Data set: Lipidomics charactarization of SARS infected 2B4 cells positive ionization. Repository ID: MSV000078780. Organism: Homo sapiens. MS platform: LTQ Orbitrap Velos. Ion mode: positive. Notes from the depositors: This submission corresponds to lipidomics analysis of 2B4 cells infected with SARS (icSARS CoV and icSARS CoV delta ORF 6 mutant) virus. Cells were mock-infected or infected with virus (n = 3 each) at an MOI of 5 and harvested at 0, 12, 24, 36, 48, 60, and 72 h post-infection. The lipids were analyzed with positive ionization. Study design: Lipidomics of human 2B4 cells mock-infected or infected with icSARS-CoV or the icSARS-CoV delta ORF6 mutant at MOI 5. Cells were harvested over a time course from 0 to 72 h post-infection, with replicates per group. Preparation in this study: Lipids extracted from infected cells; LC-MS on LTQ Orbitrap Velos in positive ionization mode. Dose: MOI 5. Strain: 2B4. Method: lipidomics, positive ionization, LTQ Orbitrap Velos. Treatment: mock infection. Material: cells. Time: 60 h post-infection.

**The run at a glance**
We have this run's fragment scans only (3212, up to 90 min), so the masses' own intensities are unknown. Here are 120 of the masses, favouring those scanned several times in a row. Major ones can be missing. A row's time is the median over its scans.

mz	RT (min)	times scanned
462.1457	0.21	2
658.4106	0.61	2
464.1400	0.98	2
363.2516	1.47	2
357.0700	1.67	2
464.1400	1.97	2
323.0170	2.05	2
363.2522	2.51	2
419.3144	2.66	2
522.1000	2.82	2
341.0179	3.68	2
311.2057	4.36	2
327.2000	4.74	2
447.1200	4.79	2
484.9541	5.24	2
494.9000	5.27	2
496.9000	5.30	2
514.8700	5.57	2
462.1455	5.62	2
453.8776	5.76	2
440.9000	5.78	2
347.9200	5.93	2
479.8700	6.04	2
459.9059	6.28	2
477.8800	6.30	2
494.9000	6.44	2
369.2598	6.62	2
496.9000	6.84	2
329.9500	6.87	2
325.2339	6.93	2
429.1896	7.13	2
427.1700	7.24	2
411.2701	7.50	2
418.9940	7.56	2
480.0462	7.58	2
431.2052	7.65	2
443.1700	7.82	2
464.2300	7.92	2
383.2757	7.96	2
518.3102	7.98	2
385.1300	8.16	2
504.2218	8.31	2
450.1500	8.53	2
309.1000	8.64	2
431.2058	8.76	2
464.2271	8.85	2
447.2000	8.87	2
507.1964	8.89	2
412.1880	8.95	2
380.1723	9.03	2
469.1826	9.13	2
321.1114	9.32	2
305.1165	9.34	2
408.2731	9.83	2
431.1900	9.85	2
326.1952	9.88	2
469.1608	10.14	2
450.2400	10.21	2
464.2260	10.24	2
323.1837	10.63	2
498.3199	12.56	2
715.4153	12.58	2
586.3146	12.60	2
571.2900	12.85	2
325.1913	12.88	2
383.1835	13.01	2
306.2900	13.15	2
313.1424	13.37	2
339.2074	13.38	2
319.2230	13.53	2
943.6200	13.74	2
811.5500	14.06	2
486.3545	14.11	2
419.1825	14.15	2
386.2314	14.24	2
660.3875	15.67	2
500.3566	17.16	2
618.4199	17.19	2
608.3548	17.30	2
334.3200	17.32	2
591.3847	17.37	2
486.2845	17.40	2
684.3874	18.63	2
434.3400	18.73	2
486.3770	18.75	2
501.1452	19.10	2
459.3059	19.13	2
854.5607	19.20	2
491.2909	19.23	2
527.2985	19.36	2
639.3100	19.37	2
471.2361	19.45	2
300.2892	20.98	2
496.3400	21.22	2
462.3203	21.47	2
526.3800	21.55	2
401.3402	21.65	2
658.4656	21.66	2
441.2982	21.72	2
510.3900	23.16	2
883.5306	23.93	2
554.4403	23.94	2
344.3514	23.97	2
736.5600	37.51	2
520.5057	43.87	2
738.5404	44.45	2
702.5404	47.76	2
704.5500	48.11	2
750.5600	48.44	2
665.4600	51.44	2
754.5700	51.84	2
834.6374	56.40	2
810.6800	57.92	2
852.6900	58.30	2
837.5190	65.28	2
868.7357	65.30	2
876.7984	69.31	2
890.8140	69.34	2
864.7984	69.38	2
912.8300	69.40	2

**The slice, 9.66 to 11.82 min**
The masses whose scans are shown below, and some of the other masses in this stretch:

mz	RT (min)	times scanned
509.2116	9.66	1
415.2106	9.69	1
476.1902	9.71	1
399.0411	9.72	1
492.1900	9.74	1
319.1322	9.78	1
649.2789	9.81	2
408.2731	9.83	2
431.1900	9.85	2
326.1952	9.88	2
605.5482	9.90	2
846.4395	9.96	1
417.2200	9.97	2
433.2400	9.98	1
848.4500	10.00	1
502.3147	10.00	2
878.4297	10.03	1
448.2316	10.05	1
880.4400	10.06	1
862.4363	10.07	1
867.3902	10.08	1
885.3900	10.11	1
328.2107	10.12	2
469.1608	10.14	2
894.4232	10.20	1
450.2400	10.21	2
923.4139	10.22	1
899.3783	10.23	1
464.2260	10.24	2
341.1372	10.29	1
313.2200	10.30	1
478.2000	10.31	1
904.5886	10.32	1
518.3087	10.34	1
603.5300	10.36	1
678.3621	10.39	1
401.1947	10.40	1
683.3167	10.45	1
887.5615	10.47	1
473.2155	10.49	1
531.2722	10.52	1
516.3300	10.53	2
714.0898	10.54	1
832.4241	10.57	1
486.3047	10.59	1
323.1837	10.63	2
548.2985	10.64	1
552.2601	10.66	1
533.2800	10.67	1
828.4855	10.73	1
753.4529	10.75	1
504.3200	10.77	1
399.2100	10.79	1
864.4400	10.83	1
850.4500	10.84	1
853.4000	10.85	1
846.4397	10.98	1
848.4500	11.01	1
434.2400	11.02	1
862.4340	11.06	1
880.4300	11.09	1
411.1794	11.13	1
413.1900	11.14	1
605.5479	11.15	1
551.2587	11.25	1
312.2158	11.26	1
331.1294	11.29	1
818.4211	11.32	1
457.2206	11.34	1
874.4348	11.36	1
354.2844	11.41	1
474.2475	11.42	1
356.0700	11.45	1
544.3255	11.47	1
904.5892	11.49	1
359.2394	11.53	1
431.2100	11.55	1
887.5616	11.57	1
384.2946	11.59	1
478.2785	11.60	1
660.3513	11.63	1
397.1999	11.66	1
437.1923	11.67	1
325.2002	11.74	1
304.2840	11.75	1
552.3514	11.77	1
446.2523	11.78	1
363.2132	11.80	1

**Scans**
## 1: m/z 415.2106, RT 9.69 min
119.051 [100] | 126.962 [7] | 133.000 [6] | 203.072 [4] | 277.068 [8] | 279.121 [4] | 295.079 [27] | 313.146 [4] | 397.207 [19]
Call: Best ion formula, uncertain: C24H31O6+. This scan alone may not settle the call. Estimated probability 0.81.
Fragment ions: 279.121 = C15H19O5+; 277.068 = C14H13O6+; 203.072 = C12H11O3+; 119.051 = C8H7O+

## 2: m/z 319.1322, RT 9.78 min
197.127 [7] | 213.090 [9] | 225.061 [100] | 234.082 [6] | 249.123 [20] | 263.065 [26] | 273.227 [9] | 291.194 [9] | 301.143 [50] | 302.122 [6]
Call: Best ion formula, uncertain: C21H19O3+. This scan alone may not settle the call. Much of the strong signal is not assigned to this ion.

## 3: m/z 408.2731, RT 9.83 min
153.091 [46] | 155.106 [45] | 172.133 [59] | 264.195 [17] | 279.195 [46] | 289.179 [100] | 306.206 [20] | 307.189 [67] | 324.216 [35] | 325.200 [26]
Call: Best ion formula, uncertain: C23H38NO5+. Estimated probability 0.87.
Fragment ions: 325.200 = C18H29O5+; 324.216 = C18H30NO4+; 307.189 = C18H27O4+; 306.206 = C18H28NO3+; 289.179 = C18H25O3+; 279.195 = C17H27O3+; 264.195 = C16H26NO2+; 172.133 = C9H18NO2+; 155.106 = C9H15O2+; 153.091 = C9H13O2+

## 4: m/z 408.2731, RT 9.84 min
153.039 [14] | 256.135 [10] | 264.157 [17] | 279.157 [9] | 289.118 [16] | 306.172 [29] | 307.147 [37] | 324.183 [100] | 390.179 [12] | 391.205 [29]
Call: Best ion formula, uncertain: C23H38NO5+. This scan alone may not settle the call. Estimated probability 0.85.
Chance of each structure for C23H34O5 [M+NH4]+: Mevastatin, CCC(C)C(=O)OC1CCC=C2C=CC(C)C(CCC3CC(O)CC(=O)O3)C21, p=0.24; not listed, p=0.76
Fragment ions: 324.183 = C17H26NO5+; 306.172 = C17H24NO4+; 279.157 = C16H23O4+; 264.157 = C15H22NO3+

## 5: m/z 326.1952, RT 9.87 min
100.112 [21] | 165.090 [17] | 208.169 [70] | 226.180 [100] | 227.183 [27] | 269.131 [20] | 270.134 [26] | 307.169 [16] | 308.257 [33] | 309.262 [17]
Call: Best ion formula, uncertain: C17H28NO5+. This scan alone may not settle the call. Estimated probability 0.90.
Fragment ions: 270.134 = C13H20NO5+; 226.180 = C13H24NO2+; 208.169 = C13H22NO+; 165.090 = C10H13O2+

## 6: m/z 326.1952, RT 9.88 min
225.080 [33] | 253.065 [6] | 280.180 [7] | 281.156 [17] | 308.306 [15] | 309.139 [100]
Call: Best ion formula, uncertain: C17H28NO5+. This scan alone may not settle the call. Much of the strong signal is not assigned to this ion.

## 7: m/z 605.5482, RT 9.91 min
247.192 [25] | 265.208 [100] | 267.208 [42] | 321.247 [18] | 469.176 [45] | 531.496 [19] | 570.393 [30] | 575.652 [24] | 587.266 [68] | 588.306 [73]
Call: The ion is C39H73O4+. This scan alone may not settle the call. Much of the strong signal is not assigned to this ion.

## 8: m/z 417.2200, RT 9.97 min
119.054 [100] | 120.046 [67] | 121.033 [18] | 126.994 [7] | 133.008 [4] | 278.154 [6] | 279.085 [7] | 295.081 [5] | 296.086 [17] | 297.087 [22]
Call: Best ion formula, uncertain: C23H33N2O3S+. This scan alone may not settle the call. Much of the strong signal is not assigned to this ion.

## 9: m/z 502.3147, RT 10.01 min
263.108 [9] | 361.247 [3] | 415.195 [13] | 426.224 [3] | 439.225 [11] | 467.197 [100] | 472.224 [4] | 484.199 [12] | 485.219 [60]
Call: The ion is C29H44NO6+. This scan alone may not settle the call. Much of the strong signal is not assigned to this ion.

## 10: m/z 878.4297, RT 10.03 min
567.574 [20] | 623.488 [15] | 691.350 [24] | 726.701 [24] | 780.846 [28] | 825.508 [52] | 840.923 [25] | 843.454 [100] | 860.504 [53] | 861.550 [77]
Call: Best ion formula, uncertain: C48H64NO14+. This ion alone may not settle the call. Much of the strong signal is not assigned to this ion.

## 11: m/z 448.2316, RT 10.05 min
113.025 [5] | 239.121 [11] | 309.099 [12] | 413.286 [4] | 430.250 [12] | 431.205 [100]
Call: Losses from the precursor: NH3 to 431.205. Low-mass fragments fit 113.025 C5H5O3+. Formula candidates: C21H38NO7S+, score 0.12. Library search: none.

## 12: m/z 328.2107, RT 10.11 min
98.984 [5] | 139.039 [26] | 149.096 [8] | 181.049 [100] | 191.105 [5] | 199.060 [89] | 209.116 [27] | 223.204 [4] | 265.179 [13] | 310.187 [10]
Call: C17H30NO5+; most likely C17H26O5 as [M+NH4]+. No structure assigned. Estimated probability 0.86.
Fragment ions: 265.179 = C16H25O3+; 223.204 = C15H27O+; 209.116 = C12H17O3+; 199.060 = C9H11O5+; 149.096 = C10H13O+; 139.039 = C7H7O3+

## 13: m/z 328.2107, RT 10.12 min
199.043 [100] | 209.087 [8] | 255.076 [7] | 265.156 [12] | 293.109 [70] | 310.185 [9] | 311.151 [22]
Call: The ion is C17H30NO5+. This scan alone may not settle the call. Much of the strong signal is not assigned to this ion.

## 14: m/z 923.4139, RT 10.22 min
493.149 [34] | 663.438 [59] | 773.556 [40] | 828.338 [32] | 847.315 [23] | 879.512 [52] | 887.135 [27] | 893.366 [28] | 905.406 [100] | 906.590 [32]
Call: Losses from the precursor: H2O to 905.406. No formula scored well. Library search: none.

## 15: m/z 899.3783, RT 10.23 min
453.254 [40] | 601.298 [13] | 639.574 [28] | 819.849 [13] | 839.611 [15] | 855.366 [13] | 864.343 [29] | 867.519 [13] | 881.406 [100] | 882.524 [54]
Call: Losses from the precursor: H2O + NH3 to 864.343. No formula scored well. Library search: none.

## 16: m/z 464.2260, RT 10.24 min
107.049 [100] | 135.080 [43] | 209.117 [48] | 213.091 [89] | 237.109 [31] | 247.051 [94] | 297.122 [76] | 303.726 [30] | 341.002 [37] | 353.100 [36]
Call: Best ion formula, uncertain: C24H34NO8+. This ion alone may not settle the call. Estimated probability 0.76.
Fragment ions: 237.109 = C13H17O4+; 213.091 = C14H13O2+; 209.117 = C12H17O3+; 135.080 = C9H11O+; 107.049 = C7H7O+

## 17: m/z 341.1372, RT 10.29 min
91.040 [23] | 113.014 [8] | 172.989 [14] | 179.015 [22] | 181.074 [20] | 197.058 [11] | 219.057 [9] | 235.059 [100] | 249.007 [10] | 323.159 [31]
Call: Best ion formula, uncertain: C20H21O5+. This scan alone may not settle the call. Estimated probability 0.69.
Fragment ions: 235.059 = C12H11O5+; 197.058 = C13H9O2+; 91.040 = C3H7O3+

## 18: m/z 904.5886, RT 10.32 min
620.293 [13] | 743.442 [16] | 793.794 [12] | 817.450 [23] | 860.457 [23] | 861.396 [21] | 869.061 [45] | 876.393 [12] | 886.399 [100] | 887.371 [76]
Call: Best ion formula, uncertain: C47H87NO13P+. Much of the strong signal is not assigned to this ion.

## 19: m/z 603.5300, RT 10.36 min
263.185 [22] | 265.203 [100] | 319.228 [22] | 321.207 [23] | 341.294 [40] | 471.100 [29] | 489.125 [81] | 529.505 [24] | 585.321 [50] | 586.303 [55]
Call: Best ion formula, uncertain: C39H71O4+. This scan alone may not settle the call. Much of the strong signal is not assigned to this ion.

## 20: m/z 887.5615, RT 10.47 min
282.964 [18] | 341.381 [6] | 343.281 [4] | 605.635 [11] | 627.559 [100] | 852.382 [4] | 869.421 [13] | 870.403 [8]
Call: C45H85NaO13P+; most likely C45H85O13P as [M+Na]+. No structure assigned. Estimated probability 0.92. Class: Glycerophospholipids. This scan alone may not settle the call.

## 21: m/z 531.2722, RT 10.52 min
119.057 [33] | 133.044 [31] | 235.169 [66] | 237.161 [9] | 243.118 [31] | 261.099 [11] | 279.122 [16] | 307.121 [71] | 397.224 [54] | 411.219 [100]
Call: Best ion formula, uncertain: C33H39O6+. This ion alone may not settle the call. Estimated probability 0.53.
Fragment ions: 411.219 = C25H31O5+; 279.122 = C15H19O5+; 243.118 = C19H15+; 237.161 = C18H21+; 235.169 = C15H23O2+

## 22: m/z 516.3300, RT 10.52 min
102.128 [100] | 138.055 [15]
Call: Low-mass fragments fit 102.128 C6H16N+. Formula candidates: C30H46NO6+, score 0.31. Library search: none.

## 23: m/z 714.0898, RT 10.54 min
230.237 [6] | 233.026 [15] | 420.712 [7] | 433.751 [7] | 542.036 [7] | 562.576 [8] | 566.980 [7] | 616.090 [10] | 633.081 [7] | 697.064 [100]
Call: C36H28NO9S3+; most likely C36H24O9S3 as [M+NH4]+. No structure assigned. Estimated probability 0.73.
Fragment ions: 697.064 = C36H25O9S3+; 233.026 = C12H9O3S+

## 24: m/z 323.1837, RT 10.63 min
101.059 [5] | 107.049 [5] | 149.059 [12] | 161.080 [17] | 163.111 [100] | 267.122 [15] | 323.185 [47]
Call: Best ion formula, uncertain: C18H27O5+. Estimated probability 0.60.
Chance of each structure for C18H26O5 [M+H]+: CC(C)(C)c1cc(CCC(=O)OCC2(CO)COC2)ccc1O (in silico), p=0.14; not listed, p=0.86
Fragment ions: 323.185 = C18H27O5+ (precursor); 267.122 = C14H19O5+; 163.111 = C11H15O+; 161.080 = C7H13O4+; 149.059 = C9H9O2+; 107.049 = C7H7O+; 101.059 = C5H9O2+

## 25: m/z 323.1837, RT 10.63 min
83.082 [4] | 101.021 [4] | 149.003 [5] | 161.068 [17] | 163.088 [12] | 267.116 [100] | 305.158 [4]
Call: Best ion formula, uncertain: C18H27O5+. This scan alone may not settle the call. Much of the strong signal is not assigned to this ion.

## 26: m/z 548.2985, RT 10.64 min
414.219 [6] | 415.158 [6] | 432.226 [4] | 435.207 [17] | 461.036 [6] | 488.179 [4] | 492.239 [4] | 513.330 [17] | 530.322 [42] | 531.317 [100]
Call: Best ion formula, uncertain: C33H42NO6+. This scan alone may not settle the call. Much of the strong signal is not assigned to this ion.

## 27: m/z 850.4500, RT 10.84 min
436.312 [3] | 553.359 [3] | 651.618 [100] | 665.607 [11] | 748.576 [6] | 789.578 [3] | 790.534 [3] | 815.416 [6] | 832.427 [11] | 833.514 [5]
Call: Best ion formula, uncertain: C42H69NNaO15+. This scan alone may not settle the call. Much of the strong signal is not assigned to this ion.

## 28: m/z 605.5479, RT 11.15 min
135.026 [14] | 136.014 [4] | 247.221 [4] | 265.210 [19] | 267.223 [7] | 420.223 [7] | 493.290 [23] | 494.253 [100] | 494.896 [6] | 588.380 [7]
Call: Best ion formula, uncertain: C39H73O4+. This scan alone may not settle the call. Much of the strong signal is not assigned to this ion.

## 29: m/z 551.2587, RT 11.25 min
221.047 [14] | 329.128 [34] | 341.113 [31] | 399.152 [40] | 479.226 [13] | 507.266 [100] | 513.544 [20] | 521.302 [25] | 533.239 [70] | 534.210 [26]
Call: Best ion formula, uncertain: C30H40NaO8+. This scan alone may not settle the call.

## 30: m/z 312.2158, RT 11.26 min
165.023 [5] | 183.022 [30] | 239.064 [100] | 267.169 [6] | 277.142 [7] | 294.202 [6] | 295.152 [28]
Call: The ion is C17H30NO4+. This scan alone may not settle the call. Much of the strong signal is not assigned to this ion.

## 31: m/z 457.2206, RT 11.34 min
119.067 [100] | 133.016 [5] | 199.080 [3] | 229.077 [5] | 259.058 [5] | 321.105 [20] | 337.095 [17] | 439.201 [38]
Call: Best ion formula, uncertain: C26H33O7+. This ion alone may not settle the call. Much of the strong signal is not assigned to this ion.

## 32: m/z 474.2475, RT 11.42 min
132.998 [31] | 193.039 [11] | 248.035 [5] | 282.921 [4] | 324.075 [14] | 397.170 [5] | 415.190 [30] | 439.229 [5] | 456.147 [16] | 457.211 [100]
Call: Best ion formula, uncertain: C26H36NO7+. This scan alone may not settle the call. Much of the strong signal is not assigned to this ion.

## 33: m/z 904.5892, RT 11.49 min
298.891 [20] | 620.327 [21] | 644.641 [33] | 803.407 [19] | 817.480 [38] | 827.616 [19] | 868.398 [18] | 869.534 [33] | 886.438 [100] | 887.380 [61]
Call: Best ion formula, uncertain: C47H87NO13P+.

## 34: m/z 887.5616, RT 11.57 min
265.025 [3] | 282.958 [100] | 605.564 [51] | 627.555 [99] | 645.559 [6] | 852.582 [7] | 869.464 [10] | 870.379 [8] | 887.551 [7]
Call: Best ion formula, uncertain: C47H84O13P+. This scan alone may not settle the call. Estimated probability 0.77.

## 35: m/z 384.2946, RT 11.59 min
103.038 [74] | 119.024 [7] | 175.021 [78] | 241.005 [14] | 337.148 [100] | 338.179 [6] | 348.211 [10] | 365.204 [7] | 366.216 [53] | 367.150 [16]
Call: Best ion formula, uncertain: C18H42NO7+. This scan alone may not settle the call. Much of the strong signal is not assigned to this ion.

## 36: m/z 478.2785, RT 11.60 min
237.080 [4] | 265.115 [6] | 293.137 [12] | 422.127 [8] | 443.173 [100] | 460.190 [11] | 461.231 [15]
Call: The ion is C26H40NO7+. This scan alone may not settle the call. Much of the strong signal is not assigned to this ion.

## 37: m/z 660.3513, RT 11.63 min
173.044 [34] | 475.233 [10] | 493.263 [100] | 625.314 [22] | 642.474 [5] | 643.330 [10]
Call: [M+NH4]+ of C39H46O8, probably CC(C)(c1ccc(OCC(O)CO)cc1)c1ccc(OCC(O)COc2ccc(C(C)(C)c3ccc(OCC4CO4)cc3)cc2)cc1. Estimated probability 0.70. Class: Benzene and substituted derivatives. This scan alone may not settle the call.
Chance of each structure for C39H46O8 [M+NH4]+: CC(C)(c1ccc(OCC(O)CO)cc1)c1ccc(OCC(O)COc2ccc(C(C)(C)c3ccc(OCC4CO4)cc3)cc2)cc1, p=0.70; not listed, p=0.30
Fragment ions: 643.330 = C39H47O8+; 625.314 = C39H45O7+; 493.263 = C30H37O6+; 475.233 = C26H35O8+; 173.044 = C7H9O5+

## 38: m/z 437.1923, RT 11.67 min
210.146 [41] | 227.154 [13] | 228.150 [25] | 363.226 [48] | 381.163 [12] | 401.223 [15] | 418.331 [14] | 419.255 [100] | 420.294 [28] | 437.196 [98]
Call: Best ion formula, uncertain: C24H30NaO6+. This scan alone may not settle the call. Much of the strong signal is not assigned to this ion.

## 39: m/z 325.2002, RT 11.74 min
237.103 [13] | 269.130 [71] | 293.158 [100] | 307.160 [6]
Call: Best ion formula, uncertain: C18H29O5+. This scan alone may not settle the call. Much of the strong signal is not assigned to this ion.

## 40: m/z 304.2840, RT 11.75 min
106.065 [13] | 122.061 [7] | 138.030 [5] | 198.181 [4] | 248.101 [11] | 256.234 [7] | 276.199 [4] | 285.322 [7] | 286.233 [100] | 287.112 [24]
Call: Best ion formula, uncertain: C17H38NO3+. This scan alone may not settle the call. Much of the strong signal is not assigned to this ion.

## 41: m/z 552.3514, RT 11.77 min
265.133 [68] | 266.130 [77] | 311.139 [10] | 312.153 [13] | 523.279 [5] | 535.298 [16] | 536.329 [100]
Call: Formula candidates: C30H50NO8+, score 0.16. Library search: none.

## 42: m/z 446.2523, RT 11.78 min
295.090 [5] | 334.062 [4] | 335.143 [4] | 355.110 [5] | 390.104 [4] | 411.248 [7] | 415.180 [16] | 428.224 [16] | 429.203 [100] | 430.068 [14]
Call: Best ion formula, uncertain: C25H36NO6+. This scan alone may not settle the call. Much of the strong signal is not assigned to this ion.

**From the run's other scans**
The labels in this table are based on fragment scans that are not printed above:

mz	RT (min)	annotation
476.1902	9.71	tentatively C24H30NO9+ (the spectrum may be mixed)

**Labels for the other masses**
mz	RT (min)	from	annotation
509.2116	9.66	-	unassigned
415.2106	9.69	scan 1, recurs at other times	tentatively C24H31O6+ (perhaps background, or a peak's tail)
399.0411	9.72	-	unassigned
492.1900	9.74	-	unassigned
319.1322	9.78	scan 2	tentatively C21H19O3+ (the spectrum may be mixed)
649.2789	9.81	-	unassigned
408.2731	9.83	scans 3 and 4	tentatively C23H38NO5+
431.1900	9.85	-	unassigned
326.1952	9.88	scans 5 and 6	tentatively C17H28NO5+
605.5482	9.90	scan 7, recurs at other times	probably C39H73O4+ (the spectrum may be mixed) (perhaps background, or a peak's tail)
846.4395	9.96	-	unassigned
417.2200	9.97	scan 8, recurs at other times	tentatively C23H33N2O3S+ (the spectrum may be mixed) (perhaps background, or a peak's tail)
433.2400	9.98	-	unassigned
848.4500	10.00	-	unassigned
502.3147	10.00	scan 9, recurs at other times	probably C29H44NO6+ (the spectrum may be mixed) (perhaps background, or a peak's tail)
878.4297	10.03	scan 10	tentatively C48H64NO14+ (the spectrum may be mixed)
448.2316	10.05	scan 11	unassigned
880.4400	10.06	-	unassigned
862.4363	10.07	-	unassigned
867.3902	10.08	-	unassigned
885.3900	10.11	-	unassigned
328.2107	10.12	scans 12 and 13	probably C17H26O5 [M+NH4]+
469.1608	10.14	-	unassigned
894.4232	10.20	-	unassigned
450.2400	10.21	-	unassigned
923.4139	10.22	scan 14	unassigned
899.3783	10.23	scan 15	unassigned
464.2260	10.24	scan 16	tentatively C24H34NO8+
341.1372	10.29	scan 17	tentatively C20H21O5+
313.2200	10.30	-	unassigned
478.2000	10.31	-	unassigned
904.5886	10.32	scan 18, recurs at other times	tentatively C47H87NO13P+ (the spectrum may be mixed) (perhaps background, or a peak's tail)
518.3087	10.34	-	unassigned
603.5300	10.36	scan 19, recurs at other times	tentatively C39H71O4+ (the spectrum may be mixed) (perhaps background, or a peak's tail)
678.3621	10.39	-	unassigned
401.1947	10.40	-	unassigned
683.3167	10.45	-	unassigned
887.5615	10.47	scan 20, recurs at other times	probably C45H85O13P [M+Na]+ (perhaps background, or a peak's tail)
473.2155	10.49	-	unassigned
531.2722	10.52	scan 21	tentatively C33H39O6+
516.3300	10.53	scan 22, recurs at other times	unassigned (perhaps background, or a peak's tail)
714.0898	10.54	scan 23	probably C36H24O9S3 [M+NH4]+
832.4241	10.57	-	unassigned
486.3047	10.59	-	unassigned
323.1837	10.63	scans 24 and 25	tentatively C18H27O5+
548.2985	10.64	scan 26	tentatively C33H42NO6+ (the spectrum may be mixed)
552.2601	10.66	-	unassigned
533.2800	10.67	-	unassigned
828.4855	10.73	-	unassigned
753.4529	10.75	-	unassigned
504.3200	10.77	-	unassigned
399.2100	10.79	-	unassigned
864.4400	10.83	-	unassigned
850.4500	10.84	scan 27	tentatively C42H69NNaO15+ (the spectrum may be mixed)
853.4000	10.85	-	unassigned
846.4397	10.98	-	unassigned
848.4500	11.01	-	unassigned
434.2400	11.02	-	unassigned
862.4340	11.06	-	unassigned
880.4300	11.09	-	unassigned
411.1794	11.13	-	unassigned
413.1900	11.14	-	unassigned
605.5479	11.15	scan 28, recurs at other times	tentatively C39H73O4+ (the spectrum may be mixed) (perhaps background, or a peak's tail)
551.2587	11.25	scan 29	tentatively C30H40NaO8+
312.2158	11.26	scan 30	probably C17H30NO4+ (the spectrum may be mixed)
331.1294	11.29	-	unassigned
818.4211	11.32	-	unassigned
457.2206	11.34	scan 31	tentatively C26H33O7+ (the spectrum may be mixed)
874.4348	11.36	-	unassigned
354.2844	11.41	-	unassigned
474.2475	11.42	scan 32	tentatively C26H36NO7+ (the spectrum may be mixed)
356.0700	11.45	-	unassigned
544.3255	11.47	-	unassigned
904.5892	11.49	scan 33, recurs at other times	tentatively C47H87NO13P+ (perhaps background, or a peak's tail)
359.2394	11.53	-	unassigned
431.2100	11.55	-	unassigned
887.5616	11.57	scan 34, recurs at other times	tentatively C47H84O13P+ (perhaps background, or a peak's tail)
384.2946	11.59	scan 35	tentatively C18H42NO7+ (the spectrum may be mixed)
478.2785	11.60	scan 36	probably C26H40NO7+ (the spectrum may be mixed)
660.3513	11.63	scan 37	likely CC(C)(c1ccc(OCC(O)CO)cc1)c1ccc(OCC(O)COc2ccc(C(C)(C)c3ccc(OCC4CO4)cc3)cc2)cc1, C39H46O8 [M+NH4]+, usually a lab contaminant
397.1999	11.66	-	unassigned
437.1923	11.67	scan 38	tentatively C24H30NaO6+ (the spectrum may be mixed)
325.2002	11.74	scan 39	tentatively C18H29O5+ (the spectrum may be mixed)
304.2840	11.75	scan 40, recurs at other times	tentatively C17H38NO3+ (the spectrum may be mixed) (perhaps background, or a peak's tail)
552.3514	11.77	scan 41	unassigned
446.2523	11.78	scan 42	tentatively C25H36NO6+ (the spectrum may be mixed)
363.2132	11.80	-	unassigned